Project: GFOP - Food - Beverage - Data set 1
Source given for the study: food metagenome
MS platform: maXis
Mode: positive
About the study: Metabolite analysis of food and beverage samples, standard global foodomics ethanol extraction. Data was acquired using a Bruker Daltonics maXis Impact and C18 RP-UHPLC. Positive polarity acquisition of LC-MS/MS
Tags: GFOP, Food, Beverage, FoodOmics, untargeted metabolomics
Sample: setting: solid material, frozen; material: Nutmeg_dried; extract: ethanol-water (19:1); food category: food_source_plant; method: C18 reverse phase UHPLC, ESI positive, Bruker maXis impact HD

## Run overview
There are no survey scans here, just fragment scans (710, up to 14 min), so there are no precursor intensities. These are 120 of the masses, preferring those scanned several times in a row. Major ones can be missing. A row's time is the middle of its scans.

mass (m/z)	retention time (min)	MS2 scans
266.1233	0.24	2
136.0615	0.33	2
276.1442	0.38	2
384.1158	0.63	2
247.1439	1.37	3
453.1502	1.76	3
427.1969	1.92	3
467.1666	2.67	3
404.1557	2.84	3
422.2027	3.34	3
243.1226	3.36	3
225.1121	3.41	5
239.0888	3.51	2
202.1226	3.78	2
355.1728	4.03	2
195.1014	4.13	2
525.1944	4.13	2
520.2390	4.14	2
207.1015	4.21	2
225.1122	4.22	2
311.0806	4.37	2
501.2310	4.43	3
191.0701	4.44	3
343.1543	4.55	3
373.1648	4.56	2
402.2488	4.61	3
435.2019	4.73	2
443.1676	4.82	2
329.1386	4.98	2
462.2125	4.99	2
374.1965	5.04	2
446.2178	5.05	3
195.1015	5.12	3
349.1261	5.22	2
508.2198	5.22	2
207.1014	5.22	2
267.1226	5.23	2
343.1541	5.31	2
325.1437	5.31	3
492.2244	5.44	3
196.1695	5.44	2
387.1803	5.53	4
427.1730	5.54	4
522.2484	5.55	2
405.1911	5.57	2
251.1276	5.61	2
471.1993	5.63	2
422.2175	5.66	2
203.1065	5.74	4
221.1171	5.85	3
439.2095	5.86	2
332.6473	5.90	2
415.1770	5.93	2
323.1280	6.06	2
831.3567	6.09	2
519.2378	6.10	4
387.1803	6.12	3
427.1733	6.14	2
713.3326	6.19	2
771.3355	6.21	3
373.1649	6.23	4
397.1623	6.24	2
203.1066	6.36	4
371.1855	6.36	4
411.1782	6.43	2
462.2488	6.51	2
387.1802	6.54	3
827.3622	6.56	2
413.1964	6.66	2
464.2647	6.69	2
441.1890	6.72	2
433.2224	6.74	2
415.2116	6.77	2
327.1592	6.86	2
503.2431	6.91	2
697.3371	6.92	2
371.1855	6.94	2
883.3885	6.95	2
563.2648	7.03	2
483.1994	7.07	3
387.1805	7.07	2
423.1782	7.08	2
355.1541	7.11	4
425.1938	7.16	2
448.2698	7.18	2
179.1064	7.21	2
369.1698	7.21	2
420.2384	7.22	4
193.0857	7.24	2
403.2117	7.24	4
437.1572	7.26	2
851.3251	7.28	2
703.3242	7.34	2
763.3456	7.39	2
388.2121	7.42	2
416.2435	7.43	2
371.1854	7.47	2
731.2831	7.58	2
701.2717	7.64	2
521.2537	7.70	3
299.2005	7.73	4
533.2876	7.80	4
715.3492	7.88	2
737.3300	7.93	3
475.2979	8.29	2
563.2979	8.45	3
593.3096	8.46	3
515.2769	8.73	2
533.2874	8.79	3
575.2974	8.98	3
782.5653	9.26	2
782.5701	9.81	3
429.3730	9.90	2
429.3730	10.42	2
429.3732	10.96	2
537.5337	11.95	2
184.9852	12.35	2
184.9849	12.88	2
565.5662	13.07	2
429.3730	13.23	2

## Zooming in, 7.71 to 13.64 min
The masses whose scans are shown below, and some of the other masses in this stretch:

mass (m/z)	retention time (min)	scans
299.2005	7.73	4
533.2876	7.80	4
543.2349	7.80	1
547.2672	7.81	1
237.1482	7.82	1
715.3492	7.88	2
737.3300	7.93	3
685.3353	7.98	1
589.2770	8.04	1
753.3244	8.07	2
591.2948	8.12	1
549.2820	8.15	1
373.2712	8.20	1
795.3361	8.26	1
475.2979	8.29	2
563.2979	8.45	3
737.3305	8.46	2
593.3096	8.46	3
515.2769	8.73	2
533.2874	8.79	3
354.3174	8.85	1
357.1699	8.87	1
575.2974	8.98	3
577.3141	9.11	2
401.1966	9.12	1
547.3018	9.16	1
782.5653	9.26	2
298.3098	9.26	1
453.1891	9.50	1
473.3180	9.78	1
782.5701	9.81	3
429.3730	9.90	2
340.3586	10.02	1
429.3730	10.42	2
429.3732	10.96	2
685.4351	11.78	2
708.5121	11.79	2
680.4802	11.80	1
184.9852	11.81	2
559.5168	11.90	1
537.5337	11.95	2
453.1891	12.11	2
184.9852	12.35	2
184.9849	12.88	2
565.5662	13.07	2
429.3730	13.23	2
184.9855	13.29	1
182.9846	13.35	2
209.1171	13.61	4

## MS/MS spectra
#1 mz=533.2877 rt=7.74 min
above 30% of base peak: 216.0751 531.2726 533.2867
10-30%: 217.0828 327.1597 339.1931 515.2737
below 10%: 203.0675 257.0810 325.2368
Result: No annotation.

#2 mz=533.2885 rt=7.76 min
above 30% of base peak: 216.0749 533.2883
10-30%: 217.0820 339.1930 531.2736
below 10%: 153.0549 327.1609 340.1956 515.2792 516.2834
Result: Small ions: 153.0549 C8H9O3+. Ranked ion formulas (unconfirmed): C27H42N4O5P+, score 0.43.

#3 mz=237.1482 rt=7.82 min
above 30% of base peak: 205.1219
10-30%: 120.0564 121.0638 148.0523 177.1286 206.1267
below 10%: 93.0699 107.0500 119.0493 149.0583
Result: Likely formula C14H20O3 ([M+H]+, ion C14H21O3+).
Peak formulas, by exact mass: 205.1219 C13H17O2+ loss of CH4O; 148.0523 C9H8O2+•; 121.0638 C8H9O+ loss of C6H12O2; 120.0564 C8H8O+•; 119.0493 C8H7O+ loss of C6H14O2; 93.0699 C7H9+ loss of C7H12O3

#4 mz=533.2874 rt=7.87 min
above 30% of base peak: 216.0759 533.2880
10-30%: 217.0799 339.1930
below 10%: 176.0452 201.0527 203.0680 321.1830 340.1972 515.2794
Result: Unassigned.

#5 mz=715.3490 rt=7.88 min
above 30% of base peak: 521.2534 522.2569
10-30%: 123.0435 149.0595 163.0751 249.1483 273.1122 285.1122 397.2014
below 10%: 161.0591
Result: Tentative composition C42H51O10+.
Peak formulas, by exact mass: 521.2534 C31H37O7+ loss of C11H14O3; 397.2014 C24H29O5+; 285.1122 C17H17O4+; 273.1122 C16H17O4+; 249.1483 C15H21O3+; 163.0751 C10H11O2+; 161.0591 C10H9O2+; 149.0595 C9H9O2+; 123.0435 C7H7O2+

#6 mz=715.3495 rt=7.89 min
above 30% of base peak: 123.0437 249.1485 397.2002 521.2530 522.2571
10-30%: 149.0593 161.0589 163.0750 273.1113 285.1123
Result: Tentative composition C42H51O10+.
Peak formulas, by exact mass: 521.2530 C31H37O7+ loss of C11H14O3; 397.2002 C24H29O5+; 285.1123 C17H17O4+; 273.1113 C16H17O4+; 249.1485 C15H21O3+; 163.0750 C10H11O2+; 161.0589 C10H9O2+; 149.0593 C9H9O2+; 123.0437 C7H7O2+

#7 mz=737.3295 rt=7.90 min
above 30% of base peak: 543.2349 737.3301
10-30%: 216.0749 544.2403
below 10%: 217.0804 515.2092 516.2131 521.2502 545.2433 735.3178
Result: Likely formula C42H50O10 ([M+Na]+, ion C42H50NaO10+).
Peak formulas, by exact mass: 737.3301 C42H50NaO10+ precursor; 521.2502 C29H38NaO7+; 216.0749 C11H13NaO3+•

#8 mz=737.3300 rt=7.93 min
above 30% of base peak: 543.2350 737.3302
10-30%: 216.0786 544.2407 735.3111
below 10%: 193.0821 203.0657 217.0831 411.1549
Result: Likely formula C42H50O10 ([M+Na]+, ion C42H50NaO10+).
Peak formulas, by exact mass: 737.3302 C42H50NaO10+ precursor; 411.1549 C25H24NaO4+; 216.0786 C13H12O3+•

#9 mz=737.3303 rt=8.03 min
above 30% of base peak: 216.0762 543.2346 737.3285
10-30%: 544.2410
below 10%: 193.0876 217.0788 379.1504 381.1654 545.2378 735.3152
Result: Likely formula C42H50O10 ([M+Na]+, ion C42H50NaO10+).
Peak formulas, by exact mass: 737.3285 C42H50NaO10+ precursor; 544.2410 C31H37NaO7+•; 543.2346 C31H36NaO7+ loss of C11H14O3; 381.1654 C21H26NaO5+; 379.1504 C21H24NaO5+; 216.0762 C11H13NaO3+•

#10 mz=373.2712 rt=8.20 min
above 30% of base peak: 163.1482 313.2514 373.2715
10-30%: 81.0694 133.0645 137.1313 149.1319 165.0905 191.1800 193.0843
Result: Tentative composition C22H38NaO3+.
Peak formulas, by exact mass: 373.2715 C22H38NaO3+ precursor; 313.2514 C22H33O+; 193.0843 C9H14NaO3+ loss of C13H24; 191.1800 C14H23+ loss of C8H15NaO3; 165.0905 C10H13O2+; 163.1482 C12H19+; 149.1319 C11H17+; 133.0645 C9H9O+; 81.0694 C6H9+

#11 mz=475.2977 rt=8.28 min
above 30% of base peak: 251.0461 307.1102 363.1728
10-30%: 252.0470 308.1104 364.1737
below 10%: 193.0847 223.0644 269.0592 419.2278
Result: Likely formula C28H43O4P ([M+H]+, ion C28H44O4P+).
Peak formulas, by exact mass: 363.1728 C20H28O4P+ loss of C8H16; 307.1102 C16H20O4P+ loss of C12H24; 251.0461 C12H12O4P+

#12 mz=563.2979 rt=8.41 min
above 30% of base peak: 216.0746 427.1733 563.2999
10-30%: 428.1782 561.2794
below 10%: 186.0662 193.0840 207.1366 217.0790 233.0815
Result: Tentative composition C32H44NaO7+.
Peak formulas, by exact mass: 563.2999 C32H44NaO7+ precursor; 233.0815 C13H13O4+; 216.0746 C11H13NaO3+•; 193.0840 C9H14NaO3+

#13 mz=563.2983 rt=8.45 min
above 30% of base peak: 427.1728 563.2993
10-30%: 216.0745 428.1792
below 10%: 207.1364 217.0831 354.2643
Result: Tentative composition C32H44NaO7+.
Peak formulas, by exact mass: 563.2993 C32H44NaO7+ precursor; 428.1792 C22H29NaO7+•; 217.0831 C11H14NaO3+; 216.0745 C11H13NaO3+•

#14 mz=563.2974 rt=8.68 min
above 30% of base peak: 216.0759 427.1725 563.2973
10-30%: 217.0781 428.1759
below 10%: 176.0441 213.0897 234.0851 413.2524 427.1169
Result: Tentative composition C32H44NaO7+.
Peak formulas, by exact mass: 563.2973 C32H44NaO7+ precursor; 427.1725 C22H28NaO7+ loss of C10H16; 413.2524 C22H37O7+ loss of C10H7Na; 216.0759 C11H13NaO3+•

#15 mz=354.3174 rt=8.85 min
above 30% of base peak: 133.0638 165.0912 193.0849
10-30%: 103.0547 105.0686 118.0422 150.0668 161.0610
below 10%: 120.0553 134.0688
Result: Small ions: 120.0553 C6H6N3+, 103.0547 C8H7+.

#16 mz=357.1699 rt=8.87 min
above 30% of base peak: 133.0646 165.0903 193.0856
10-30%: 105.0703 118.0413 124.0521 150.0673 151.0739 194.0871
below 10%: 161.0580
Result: 4-[2-(2,6-dimethoxy-4-prop-2-enylphenoxy)-1-hydroxypropyl]-2-methoxyphenol, C21H26O6, [M+H-H2O]+, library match (level 2). SMILES C=CCc1cc(OC)c(OC(C)C(O)c2ccc(O)c(OC)c2)c(OC)c1 Regioisomers cannot be ruled out by MS2.
Peak formulas, by exact mass: 193.0856 C11H13O3+ loss of C10H12O2; 165.0903 C10H13O2+ loss of C11H12O3; 150.0673 C9H10O2+•; 133.0646 C9H9O+; 124.0521 C7H8O2+•; 118.0413 C8H6O+•; 105.0703 C8H9+

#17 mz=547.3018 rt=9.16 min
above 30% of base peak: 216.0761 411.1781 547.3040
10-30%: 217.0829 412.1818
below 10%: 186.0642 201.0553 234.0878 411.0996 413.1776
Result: Ranked ion formulas (unconfirmed): C25H49NaO9P+, score 0.40.

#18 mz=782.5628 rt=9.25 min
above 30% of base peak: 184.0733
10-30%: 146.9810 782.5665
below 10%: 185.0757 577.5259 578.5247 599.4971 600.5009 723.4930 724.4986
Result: The ion is C42H82NNaO8P+. Likely class: Glycerophospholipids.
Peak formulas, by exact mass: 782.5665 C42H82NNaO8P+ precursor; 723.4930 C39H73NaO8P+ loss of C3H9N; 146.9810 C2H5NaO4P+

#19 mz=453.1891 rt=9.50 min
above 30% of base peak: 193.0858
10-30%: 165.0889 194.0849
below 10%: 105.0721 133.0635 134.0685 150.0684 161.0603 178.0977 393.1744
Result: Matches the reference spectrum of 2-(4-Allyl-2,6-dimethoxyphenoxy)-1-(3,4-dimethoxyphenyl)propyl acetate. Formula C24H30O7, ion [M+Na]+, structure C=CCc1cc(OC)c(OC(C)C(OC(C)=O)c2ccc(OC)c(OC)c2)c(OC)c1. Belongs to Benzenoids / Benzene and substituted derivatives.
Peak formulas, by exact mass: 193.0858 C11H13O3+; 165.0889 C8H14NaO2+; 161.0603 C10H9O2+

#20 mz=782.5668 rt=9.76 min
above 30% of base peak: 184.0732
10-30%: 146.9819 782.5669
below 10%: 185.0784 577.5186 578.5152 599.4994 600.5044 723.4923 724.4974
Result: The ion is C42H82NNaO8P+. Likely class: Glycerophospholipids.
Peak formulas, by exact mass: 782.5669 C42H82NNaO8P+ precursor; 723.4923 C39H73NaO8P+ loss of C3H9N; 599.4994 C37H68NaO4+ loss of C5H14NO4P; 577.5186 C37H69O4+; 146.9819 C2H5NaO4P+

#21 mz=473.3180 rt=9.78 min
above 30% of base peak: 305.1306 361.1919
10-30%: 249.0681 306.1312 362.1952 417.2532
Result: Likely formula C29H45O3P ([M+H]+, ion C29H46O3P+). Likely class: Benzene and substituted derivatives.
Peak formulas, by exact mass: 417.2532 C25H38O3P+ loss of C4H8; 361.1919 C21H30O3P+ loss of C8H16; 305.1306 C17H22O3P+ loss of C12H24; 249.0681 C13H14O3P+
Ranked candidates for C29H45O3P [M+H]+: CC(C)(C)c1ccc(OP(C)(=O)Oc2ccc(C(C)(C)C)cc2C(C)(C)C)c(C(C)(C)C)c1 25%; bis(2,4-ditert-butylphenyl) methyl phosphite, COP(Oc1ccc(C(C)(C)C)cc1C(C)(C)C)Oc1ccc(C(C)(C)C)cc1C(C)(C)C 14%; Cc1cc(C(C)(C)C)c(OP(O)Oc2ccc(C(C)(C)C)cc2C(C)(C)C)c(C(C)(C)C)c1 11%; not listed 50%

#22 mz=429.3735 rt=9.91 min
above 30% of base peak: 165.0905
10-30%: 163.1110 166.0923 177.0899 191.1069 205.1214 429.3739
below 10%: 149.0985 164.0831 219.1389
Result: The ion is C29H49O2+. Likely class: Prenol lipids.
Peak formulas, by exact mass: 429.3739 C29H49O2+ precursor; 205.1214 C13H17O2+; 191.1069 C12H15O2+; 177.0899 C11H13O2+; 165.0905 C10H13O2+; 163.1110 C11H15O+
Ranked candidates for C29H48O2 [M+H]+: Cc1c(C)c2c(c(C)c1O)CCC(C)(C=CCC(C)CCCC(C)CCCC(C)C)O2 26%; not listed 74%

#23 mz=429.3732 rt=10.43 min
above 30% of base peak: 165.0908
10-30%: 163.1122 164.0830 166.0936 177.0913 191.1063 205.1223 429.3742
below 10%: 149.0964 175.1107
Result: Likely formula C29H48O2 ([M+H]+, ion C29H49O2+). Likely class: Prenol lipids.
Peak formulas, by exact mass: 429.3742 C29H49O2+ precursor; 205.1223 C13H17O2+; 191.1063 C12H15O2+; 177.0913 C11H13O2+; 175.1107 C12H15O+; 165.0908 C10H13O2+; 164.0830 C10H12O2+•; 163.1122 C11H15O+; 149.0964 C10H13O+

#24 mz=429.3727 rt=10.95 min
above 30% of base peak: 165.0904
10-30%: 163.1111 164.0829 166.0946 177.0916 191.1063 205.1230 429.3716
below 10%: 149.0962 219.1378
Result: Likely formula C29H48O2 ([M+H]+, ion C29H49O2+). Likely class: Prenol lipids.
Peak formulas, by exact mass: 429.3716 C29H49O2+ precursor; 219.1378 C14H19O2+; 205.1230 C13H17O2+; 191.1063 C12H15O2+; 177.0916 C11H13O2+; 165.0904 C10H13O2+; 164.0829 C10H12O2+•; 163.1111 C11H15O+; 149.0962 C10H13O+

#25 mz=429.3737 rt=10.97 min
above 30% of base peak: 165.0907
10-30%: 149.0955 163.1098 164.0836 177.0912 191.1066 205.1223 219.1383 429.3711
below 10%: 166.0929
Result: The ion is C29H49O2+. Likely class: Prenol lipids.
Peak formulas, by exact mass: 429.3711 C29H49O2+ precursor; 219.1383 C14H19O2+; 205.1223 C13H17O2+; 191.1066 C12H15O2+; 177.0912 C11H13O2+; 165.0907 C10H13O2+; 164.0836 C10H12O2+•; 149.0955 C10H13O+
Ranked candidates: Cc1c(C)c2c(c(C)c1O)C=CC(C)(CCCC(C)CCCC(C)CCCC(C)C)O2 as [M+H]+ 12%; Tocopherylquinone, CC1=C(C)C(=O)C(CCC(C)(O)CCCC(C)CCCC(C)CCCC(C)C)=C(C)C1=O as [M+H-H2O]+ 9%; Cc1c(C)c2c(c(C)c1O)CCC(C)(CCCC(C)CCCC(C)CCCC(C)(C)O)O2 as [M+H-H2O]+ 4%; 13-hydroxy-alpha-tocopherol, Cc1c(C)c2c(c(C)c1O)CCC(C)(CCCC(C)CCCC(C)CCCC(C)CO)O2 as [M+H-H2O]+ 3%; not listed 72%

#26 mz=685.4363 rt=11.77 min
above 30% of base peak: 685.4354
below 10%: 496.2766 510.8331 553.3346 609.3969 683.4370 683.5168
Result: The ion is C42H63NaO4P+. Another ion of the same compound would help confirm this.

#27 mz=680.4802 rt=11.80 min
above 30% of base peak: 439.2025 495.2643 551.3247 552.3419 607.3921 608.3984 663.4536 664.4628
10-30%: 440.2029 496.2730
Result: Likely Tris(2,4-di-tert-butylphenyl)phosphate, CC(C)(C)c1ccc(OP(=O)(Oc2ccc(C(C)(C)C)cc2C(C)(C)C)Oc2ccc(C(C)(C)C)cc2C(C)(C)C)c(C(C)(C)C)c1 (C42H63O4P, [M+NH4]+). Likely class: Organic phosphoric acids and derivatives.
Peak formulas, by exact mass: 664.4628 C42H65O4P+•; 663.4536 C42H64O4P+ loss of NH3; 608.3984 C38H57O4P+•; 607.3921 C38H56O4P+ loss of C4H11N; 496.2730 C30H41O4P+•; 495.2643 C30H40O4P+ loss of C12H27N; 439.2025 C26H32O4P+
Ranked candidates for C42H63O4P [M+NH4]+: Tris(2,4-di-tert-butylphenyl)phosphate, CC(C)(C)c1ccc(OP(=O)(Oc2ccc(C(C)(C)C)cc2C(C)(C)C)Oc2ccc(C(C)(C)C)cc2C(C)(C)C)c(C(C)(C)C)c1 79%; not listed 21%

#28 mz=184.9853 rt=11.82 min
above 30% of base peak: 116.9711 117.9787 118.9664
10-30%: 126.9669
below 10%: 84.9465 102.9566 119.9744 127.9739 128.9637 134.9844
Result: Likely inorganic or metal-containing ion.

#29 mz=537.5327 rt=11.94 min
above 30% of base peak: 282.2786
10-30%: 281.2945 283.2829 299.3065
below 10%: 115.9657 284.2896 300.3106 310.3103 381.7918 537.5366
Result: Tentatively N-[2-(hexadecanoylamino)ethyl]hexadecanamide, CCCCCCCCCCCCCCCC(=O)NCCNC(=O)CCCCCCCCCCCCCCC or a related isomer (C34H68N2O2, [M+H]+). Likely class: Fatty Acyls.
Peak formulas, by exact mass: 537.5366 C34H69N2O2+ precursor; 299.3065 C18H39N2O+; 282.2786 C18H36NO+; 281.2945 C18H37N2+

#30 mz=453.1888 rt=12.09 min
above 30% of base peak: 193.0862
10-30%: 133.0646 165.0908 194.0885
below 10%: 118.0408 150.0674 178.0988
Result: Tentatively C=CCc1cc(OC)c(OC(C)C(OC(C)=O)c2ccc(OC)c(OC)c2)c(OC)c1 (C24H30O7, [M+Na]+). Likely class: Benzene and substituted derivatives.
Peak formulas, by exact mass: 193.0862 C11H13O3+; 165.0908 C10H13O2+; 133.0646 C9H9O+
Ranked candidates for C24H30O7 [M+Na]+: C=CCc1cc(OC)c(OC(C)C(OC(C)=O)c2ccc(OC)c(OC)c2)c(OC)c1 53%; C=CCc1ccc(OC)c(OC(C)C(OC(C)=O)c2ccc(OC)c(OC)c2)c1OC 10%; not listed 37%

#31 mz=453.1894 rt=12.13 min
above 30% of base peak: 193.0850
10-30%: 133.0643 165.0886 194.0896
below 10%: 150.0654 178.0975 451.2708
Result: Tentatively C=CCc1cc(OC)c(OC(C)C(OC(C)=O)c2ccc(OC)c(OC)c2)c(OC)c1 (C24H30O7, [M+Na]+).
Peak formulas, by exact mass: 193.0850 C11H13O3+; 165.0886 C8H14NaO2+; 133.0643 C9H9O+
Ranked candidates for C24H30O7 [M+Na]+: C=CCc1cc(OC)c(OC(C)C(OC(C)=O)c2ccc(OC)c(OC)c2)c(OC)c1 53%; C=CCc1ccc(OC)c(OC(C)C(OC(C)=O)c2ccc(OC)c(OC)c2)c1OC 10%; not listed 37%

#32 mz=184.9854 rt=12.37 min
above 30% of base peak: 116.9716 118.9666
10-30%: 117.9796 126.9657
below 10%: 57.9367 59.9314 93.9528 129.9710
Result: Likely inorganic or metal-containing ion.

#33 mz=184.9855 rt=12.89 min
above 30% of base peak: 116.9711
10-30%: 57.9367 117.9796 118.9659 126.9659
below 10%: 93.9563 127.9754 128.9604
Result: Likely inorganic or metal-containing ion.

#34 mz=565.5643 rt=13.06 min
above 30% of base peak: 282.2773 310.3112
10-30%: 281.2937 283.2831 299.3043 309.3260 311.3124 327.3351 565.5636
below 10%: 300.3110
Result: Tentatively N-[2-(hexadecanoylamino)ethyl]octadecanamide, CCCCCCCCCCCCCCCCCC(=O)NCCNC(=O)CCCCCCCCCCCCCCC or a related isomer (C36H72N2O2, [M+H]+). Likely class: Fatty Acyls.
Peak formulas, by exact mass: 565.5636 C36H73N2O2+ precursor; 310.3112 C20H40NO+; 309.3260 C20H41N2+; 299.3043 C18H39N2O+; 281.2937 C18H37N2+

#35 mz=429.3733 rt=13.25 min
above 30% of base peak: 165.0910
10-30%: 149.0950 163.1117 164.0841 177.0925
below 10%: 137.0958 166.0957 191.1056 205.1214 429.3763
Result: Likely formula C29H48O2 ([M+H]+, ion C29H49O2+).
Peak formulas, by exact mass: 429.3763 C29H49O2+ precursor; 205.1214 C13H17O2+; 191.1056 C12H15O2+; 165.0910 C10H13O2+; 163.1117 C11H15O+; 149.0950 C10H13O+; 137.0958 C9H13O+

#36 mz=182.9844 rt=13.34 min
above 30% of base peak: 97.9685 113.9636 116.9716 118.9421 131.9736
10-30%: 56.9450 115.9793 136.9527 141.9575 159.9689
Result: Likely inorganic or metal-containing ion.

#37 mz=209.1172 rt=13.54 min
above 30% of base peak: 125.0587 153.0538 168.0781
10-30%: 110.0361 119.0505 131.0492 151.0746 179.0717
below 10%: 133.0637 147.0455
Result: Tentative composition C12H17O3+. This spectrum alone may not be enough to confirm it.
Peak formulas, by exact mass: 168.0781 C9H12O3+•; 153.0538 C8H9O3+ loss of C4H8; 151.0746 C9H11O2+ loss of C3H6O; 133.0637 C9H9O+ loss of C3H8O2; 131.0492 C9H7O+; 125.0587 C7H9O2+ loss of C5H8O; 110.0361 C6H6O2+•
Ranked candidates for C12H16O3 [M+H]+: Elemicin, C=CCc1cc(OC)c(OC)c(OC)c1 25%; gamma-Asarone, C=CCc1cc(OC)c(OC)cc1OC 9%; not listed 66%

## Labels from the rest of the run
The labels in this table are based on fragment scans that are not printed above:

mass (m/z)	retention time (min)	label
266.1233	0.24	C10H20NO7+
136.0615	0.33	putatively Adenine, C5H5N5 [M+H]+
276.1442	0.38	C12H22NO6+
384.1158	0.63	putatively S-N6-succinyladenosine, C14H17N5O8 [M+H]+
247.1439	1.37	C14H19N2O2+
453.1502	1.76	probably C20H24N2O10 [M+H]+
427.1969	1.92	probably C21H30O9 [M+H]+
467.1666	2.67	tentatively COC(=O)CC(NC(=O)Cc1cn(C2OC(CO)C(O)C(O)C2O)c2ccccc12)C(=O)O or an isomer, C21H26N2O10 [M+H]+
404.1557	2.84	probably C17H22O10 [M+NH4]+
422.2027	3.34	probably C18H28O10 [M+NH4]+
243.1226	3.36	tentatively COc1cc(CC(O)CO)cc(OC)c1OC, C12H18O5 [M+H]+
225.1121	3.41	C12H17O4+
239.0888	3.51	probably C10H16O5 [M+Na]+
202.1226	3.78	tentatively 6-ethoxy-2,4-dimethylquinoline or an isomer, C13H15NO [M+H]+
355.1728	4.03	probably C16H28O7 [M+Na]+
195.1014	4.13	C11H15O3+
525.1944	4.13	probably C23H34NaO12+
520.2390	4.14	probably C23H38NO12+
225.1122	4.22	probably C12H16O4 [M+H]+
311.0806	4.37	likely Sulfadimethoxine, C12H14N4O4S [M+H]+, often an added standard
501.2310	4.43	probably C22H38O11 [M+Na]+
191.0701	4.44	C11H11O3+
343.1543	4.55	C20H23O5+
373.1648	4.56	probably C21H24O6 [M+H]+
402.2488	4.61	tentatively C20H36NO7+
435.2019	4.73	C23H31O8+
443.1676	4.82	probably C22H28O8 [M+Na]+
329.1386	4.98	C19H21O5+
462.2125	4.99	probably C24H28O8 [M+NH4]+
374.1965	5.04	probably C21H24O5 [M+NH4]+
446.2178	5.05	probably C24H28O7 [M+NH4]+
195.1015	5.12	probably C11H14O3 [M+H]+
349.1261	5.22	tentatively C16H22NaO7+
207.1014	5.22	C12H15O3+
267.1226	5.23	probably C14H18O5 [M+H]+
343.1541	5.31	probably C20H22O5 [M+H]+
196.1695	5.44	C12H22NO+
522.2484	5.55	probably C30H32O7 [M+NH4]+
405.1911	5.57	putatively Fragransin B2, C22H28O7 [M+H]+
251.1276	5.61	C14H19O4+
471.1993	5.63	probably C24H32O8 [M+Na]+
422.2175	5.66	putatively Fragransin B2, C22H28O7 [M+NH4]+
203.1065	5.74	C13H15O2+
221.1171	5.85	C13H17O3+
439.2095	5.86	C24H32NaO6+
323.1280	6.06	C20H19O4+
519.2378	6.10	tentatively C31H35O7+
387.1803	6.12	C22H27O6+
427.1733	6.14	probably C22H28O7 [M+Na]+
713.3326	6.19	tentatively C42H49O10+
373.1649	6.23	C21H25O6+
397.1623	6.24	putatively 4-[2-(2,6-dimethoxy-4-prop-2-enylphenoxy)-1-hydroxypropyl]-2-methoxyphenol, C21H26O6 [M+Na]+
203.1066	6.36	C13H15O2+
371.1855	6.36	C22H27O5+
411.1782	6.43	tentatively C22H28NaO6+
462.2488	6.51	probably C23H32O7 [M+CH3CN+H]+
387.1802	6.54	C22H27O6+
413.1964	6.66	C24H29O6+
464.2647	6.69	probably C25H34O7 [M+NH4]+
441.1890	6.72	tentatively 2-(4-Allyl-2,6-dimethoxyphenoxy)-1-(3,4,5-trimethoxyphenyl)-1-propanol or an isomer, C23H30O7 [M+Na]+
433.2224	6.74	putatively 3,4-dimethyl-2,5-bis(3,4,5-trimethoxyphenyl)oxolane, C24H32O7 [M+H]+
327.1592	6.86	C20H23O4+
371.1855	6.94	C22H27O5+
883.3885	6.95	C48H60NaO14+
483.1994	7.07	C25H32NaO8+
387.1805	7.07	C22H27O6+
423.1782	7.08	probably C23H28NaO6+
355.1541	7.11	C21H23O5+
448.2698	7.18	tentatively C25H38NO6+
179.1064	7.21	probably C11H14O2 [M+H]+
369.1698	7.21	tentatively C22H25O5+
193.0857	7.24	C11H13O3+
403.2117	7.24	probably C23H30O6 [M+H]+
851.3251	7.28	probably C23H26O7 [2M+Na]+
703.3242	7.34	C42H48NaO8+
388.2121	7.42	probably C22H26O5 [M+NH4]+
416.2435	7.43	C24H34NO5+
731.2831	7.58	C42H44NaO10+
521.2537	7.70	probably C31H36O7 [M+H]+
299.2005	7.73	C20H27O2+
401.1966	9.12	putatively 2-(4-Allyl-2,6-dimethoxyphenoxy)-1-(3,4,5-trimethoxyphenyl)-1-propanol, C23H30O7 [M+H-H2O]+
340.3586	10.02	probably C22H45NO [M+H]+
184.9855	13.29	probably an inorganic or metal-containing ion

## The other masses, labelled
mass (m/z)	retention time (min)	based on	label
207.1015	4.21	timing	probably [M+H-H2O]+ of the molecule that gives 225.1122 (C12H16O4)
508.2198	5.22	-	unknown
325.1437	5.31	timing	probably [M+H-H2O]+ of the molecule that gives 343.1541 (C20H22O5)
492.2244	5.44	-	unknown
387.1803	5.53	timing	probably [M+H-H2O]+ of the molecule that gives 405.1911 (putatively Fragransin B2)
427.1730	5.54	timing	probably [M+Na]+ of the molecule that gives 405.1911 (putatively Fragransin B2)
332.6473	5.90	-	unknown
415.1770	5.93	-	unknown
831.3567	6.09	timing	probably [2M+Na]+ of the molecule that gives 427.1733 (C22H28O7)
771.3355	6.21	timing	probably [2M+Na]+ of the molecule that gives 397.1623 (C21H26O6)
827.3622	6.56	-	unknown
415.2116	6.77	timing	probably [M+H-H2O]+ of the molecule that gives 433.2224 (C24H32O7)
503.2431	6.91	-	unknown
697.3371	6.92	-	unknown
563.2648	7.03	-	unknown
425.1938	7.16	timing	probably [M+Na]+ of the molecule that gives 403.2117 (C23H30O6)
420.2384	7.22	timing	probably [M+NH4]+ of the molecule that gives 403.2117 (C23H30O6)
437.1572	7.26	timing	probably [M+Na]+ of the molecule that gives 851.3251 (C23H26O7)
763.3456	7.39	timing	probably [2M+Na]+ of the molecule that gives 388.2121 (C22H26O5)
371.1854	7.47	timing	probably [M+H]+ of the molecule that gives 388.2121 (C22H26O5)
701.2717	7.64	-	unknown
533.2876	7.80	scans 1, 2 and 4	unknown
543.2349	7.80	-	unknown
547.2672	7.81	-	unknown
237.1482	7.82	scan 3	probably C14H20O3 [M+H]+
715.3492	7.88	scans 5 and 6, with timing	probably [M+H]+ of the molecule that gives 737.3300 (C42H50O10)
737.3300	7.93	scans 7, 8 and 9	probably C42H50O10 [M+Na]+
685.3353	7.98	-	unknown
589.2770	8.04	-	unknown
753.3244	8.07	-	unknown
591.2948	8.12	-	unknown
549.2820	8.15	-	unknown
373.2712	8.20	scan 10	tentatively C22H38NaO3+
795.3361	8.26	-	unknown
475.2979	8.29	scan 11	probably C28H43O4P [M+H]+
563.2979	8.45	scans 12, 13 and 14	tentatively C32H44NaO7+
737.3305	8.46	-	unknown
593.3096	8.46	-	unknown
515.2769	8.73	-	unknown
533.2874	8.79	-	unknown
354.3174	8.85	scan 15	unknown
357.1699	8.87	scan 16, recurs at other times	putatively 4-[2-(2,6-dimethoxy-4-prop-2-enylphenoxy)-1-hydroxypropyl]-2-methoxyphenol, C21H26O6 [M+H-H2O]+ (perhaps background, or a peak's tail)
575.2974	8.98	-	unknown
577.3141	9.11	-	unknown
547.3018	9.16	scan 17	unknown
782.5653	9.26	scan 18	C42H82NNaO8P+
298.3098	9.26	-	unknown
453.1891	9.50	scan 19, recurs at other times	putatively 2-(4-Allyl-2,6-dimethoxyphenoxy)-1-(3,4-dimethoxyphenyl)propyl acetate, C24H30O7 [M+Na]+ (perhaps background, or a peak's tail)
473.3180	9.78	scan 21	probably C29H45O3P [M+H]+
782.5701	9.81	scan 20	C42H82NNaO8P+
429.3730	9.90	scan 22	C29H49O2+
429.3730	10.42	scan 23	probably C29H48O2 [M+H]+
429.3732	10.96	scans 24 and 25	probably C29H48O2 [M+H]+
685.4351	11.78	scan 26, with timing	probably [M+Na]+ of the molecule that gives 680.4802 (likely Tris(2,4-di-tert-butylphenyl)phosphate), usually a lab contaminant
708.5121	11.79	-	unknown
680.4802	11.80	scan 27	likely Tris(2,4-di-tert-butylphenyl)phosphate, C42H63O4P [M+NH4]+, usually a lab contaminant
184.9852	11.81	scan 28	probably an inorganic or metal-containing ion
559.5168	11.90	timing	probably [M+Na]+ of the molecule that gives 537.5337 (tentatively N-[2-(hexadecanoylamino)ethyl]hexadecanamide or an isomer), usually a lab contaminant
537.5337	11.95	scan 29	tentatively N-[2-(hexadecanoylamino)ethyl]hexadecanamide or an isomer, C34H68N2O2 [M+H]+, usually a lab contaminant
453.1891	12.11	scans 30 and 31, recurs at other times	tentatively C=CCc1cc(OC)c(OC(C)C(OC(C)=O)c2ccc(OC)c(OC)c2)c(OC)c1, C24H30O7 [M+Na]+ (perhaps background, or a peak's tail)
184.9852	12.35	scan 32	probably an inorganic or metal-containing ion
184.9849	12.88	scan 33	probably an inorganic or metal-containing ion
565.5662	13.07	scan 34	tentatively N-[2-(hexadecanoylamino)ethyl]octadecanamide or an isomer, C36H72N2O2 [M+H]+, usually a lab contaminant
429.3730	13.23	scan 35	probably C29H48O2 [M+H]+
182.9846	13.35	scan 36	probably an inorganic or metal-containing ion
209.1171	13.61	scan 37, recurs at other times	tentatively C12H17O3+ (perhaps background, or a peak's tail)

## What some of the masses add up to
- At 4.22 min, 2 masses probably come from one molecule, C12H16O4: 225.1122 [M+H]+ and 207.1015 [M+H-H2O]+.
- At 5.31 min, 2 masses probably come from one molecule, C20H22O5: 343.1541 [M+H]+ and 325.1437 [M+H-H2O]+.
- At 5.57 min, 3 masses probably come from one molecule, putatively Fragransin B2 (C22H28O7): 405.1911 [M+H]+, 427.1730 [M+Na]+ and 387.1803 [M+H-H2O]+.
- At 6.14 min, 2 masses probably come from one molecule, C22H28O7: 427.1733 [M+Na]+ and 831.3567 [2M+Na]+.
- At 6.24 min, 2 masses probably come from one molecule, putatively 4-[2-(2,6-dimethoxy-4-prop-2-enylphenoxy)-1-hydroxypropyl]-2-methoxyphenol (C21H26O6): 397.1623 [M+Na]+ and 771.3355 [2M+Na]+.
- At 6.74 min, 2 masses probably come from one molecule, putatively 3,4-dimethyl-2,5-bis(3,4,5-trimethoxyphenyl)oxolane (C24H32O7): 433.2224 [M+H]+ and 415.2116 [M+H-H2O]+.
- At 7.24 min, 3 masses probably come from one molecule, C23H30O6: 403.2117 [M+H]+, 425.1938 [M+Na]+ and 420.2384 [M+NH4]+.
- At 7.28 min, 2 masses probably come from one molecule, C23H26O7: 851.3251 [2M+Na]+ and 437.1572 [M+Na]+.
- At 7.42 min, 3 masses probably come from one molecule, C22H26O5: 388.2121 [M+NH4]+, 371.1854 [M+H]+ and 763.3456 [2M+Na]+.
- At 7.93 min, 2 masses probably come from one molecule, C42H50O10: 737.3300 [M+Na]+ and 715.3492 [M+H]+.
- At 11.80 min, 2 masses probably come from one molecule, likely Tris(2,4-di-tert-butylphenyl)phosphate (C42H63O4P), usually a lab contaminant: 680.4802 [M+NH4]+ and 685.4351 [M+Na]+.
- At 11.95 min, 2 masses probably come from one molecule, tentatively N-[2-(hexadecanoylamino)ethyl]hexadecanamide or an isomer (C34H68N2O2), usually a lab contaminant: 537.5337 [M+H]+ and 559.5168 [M+Na]+.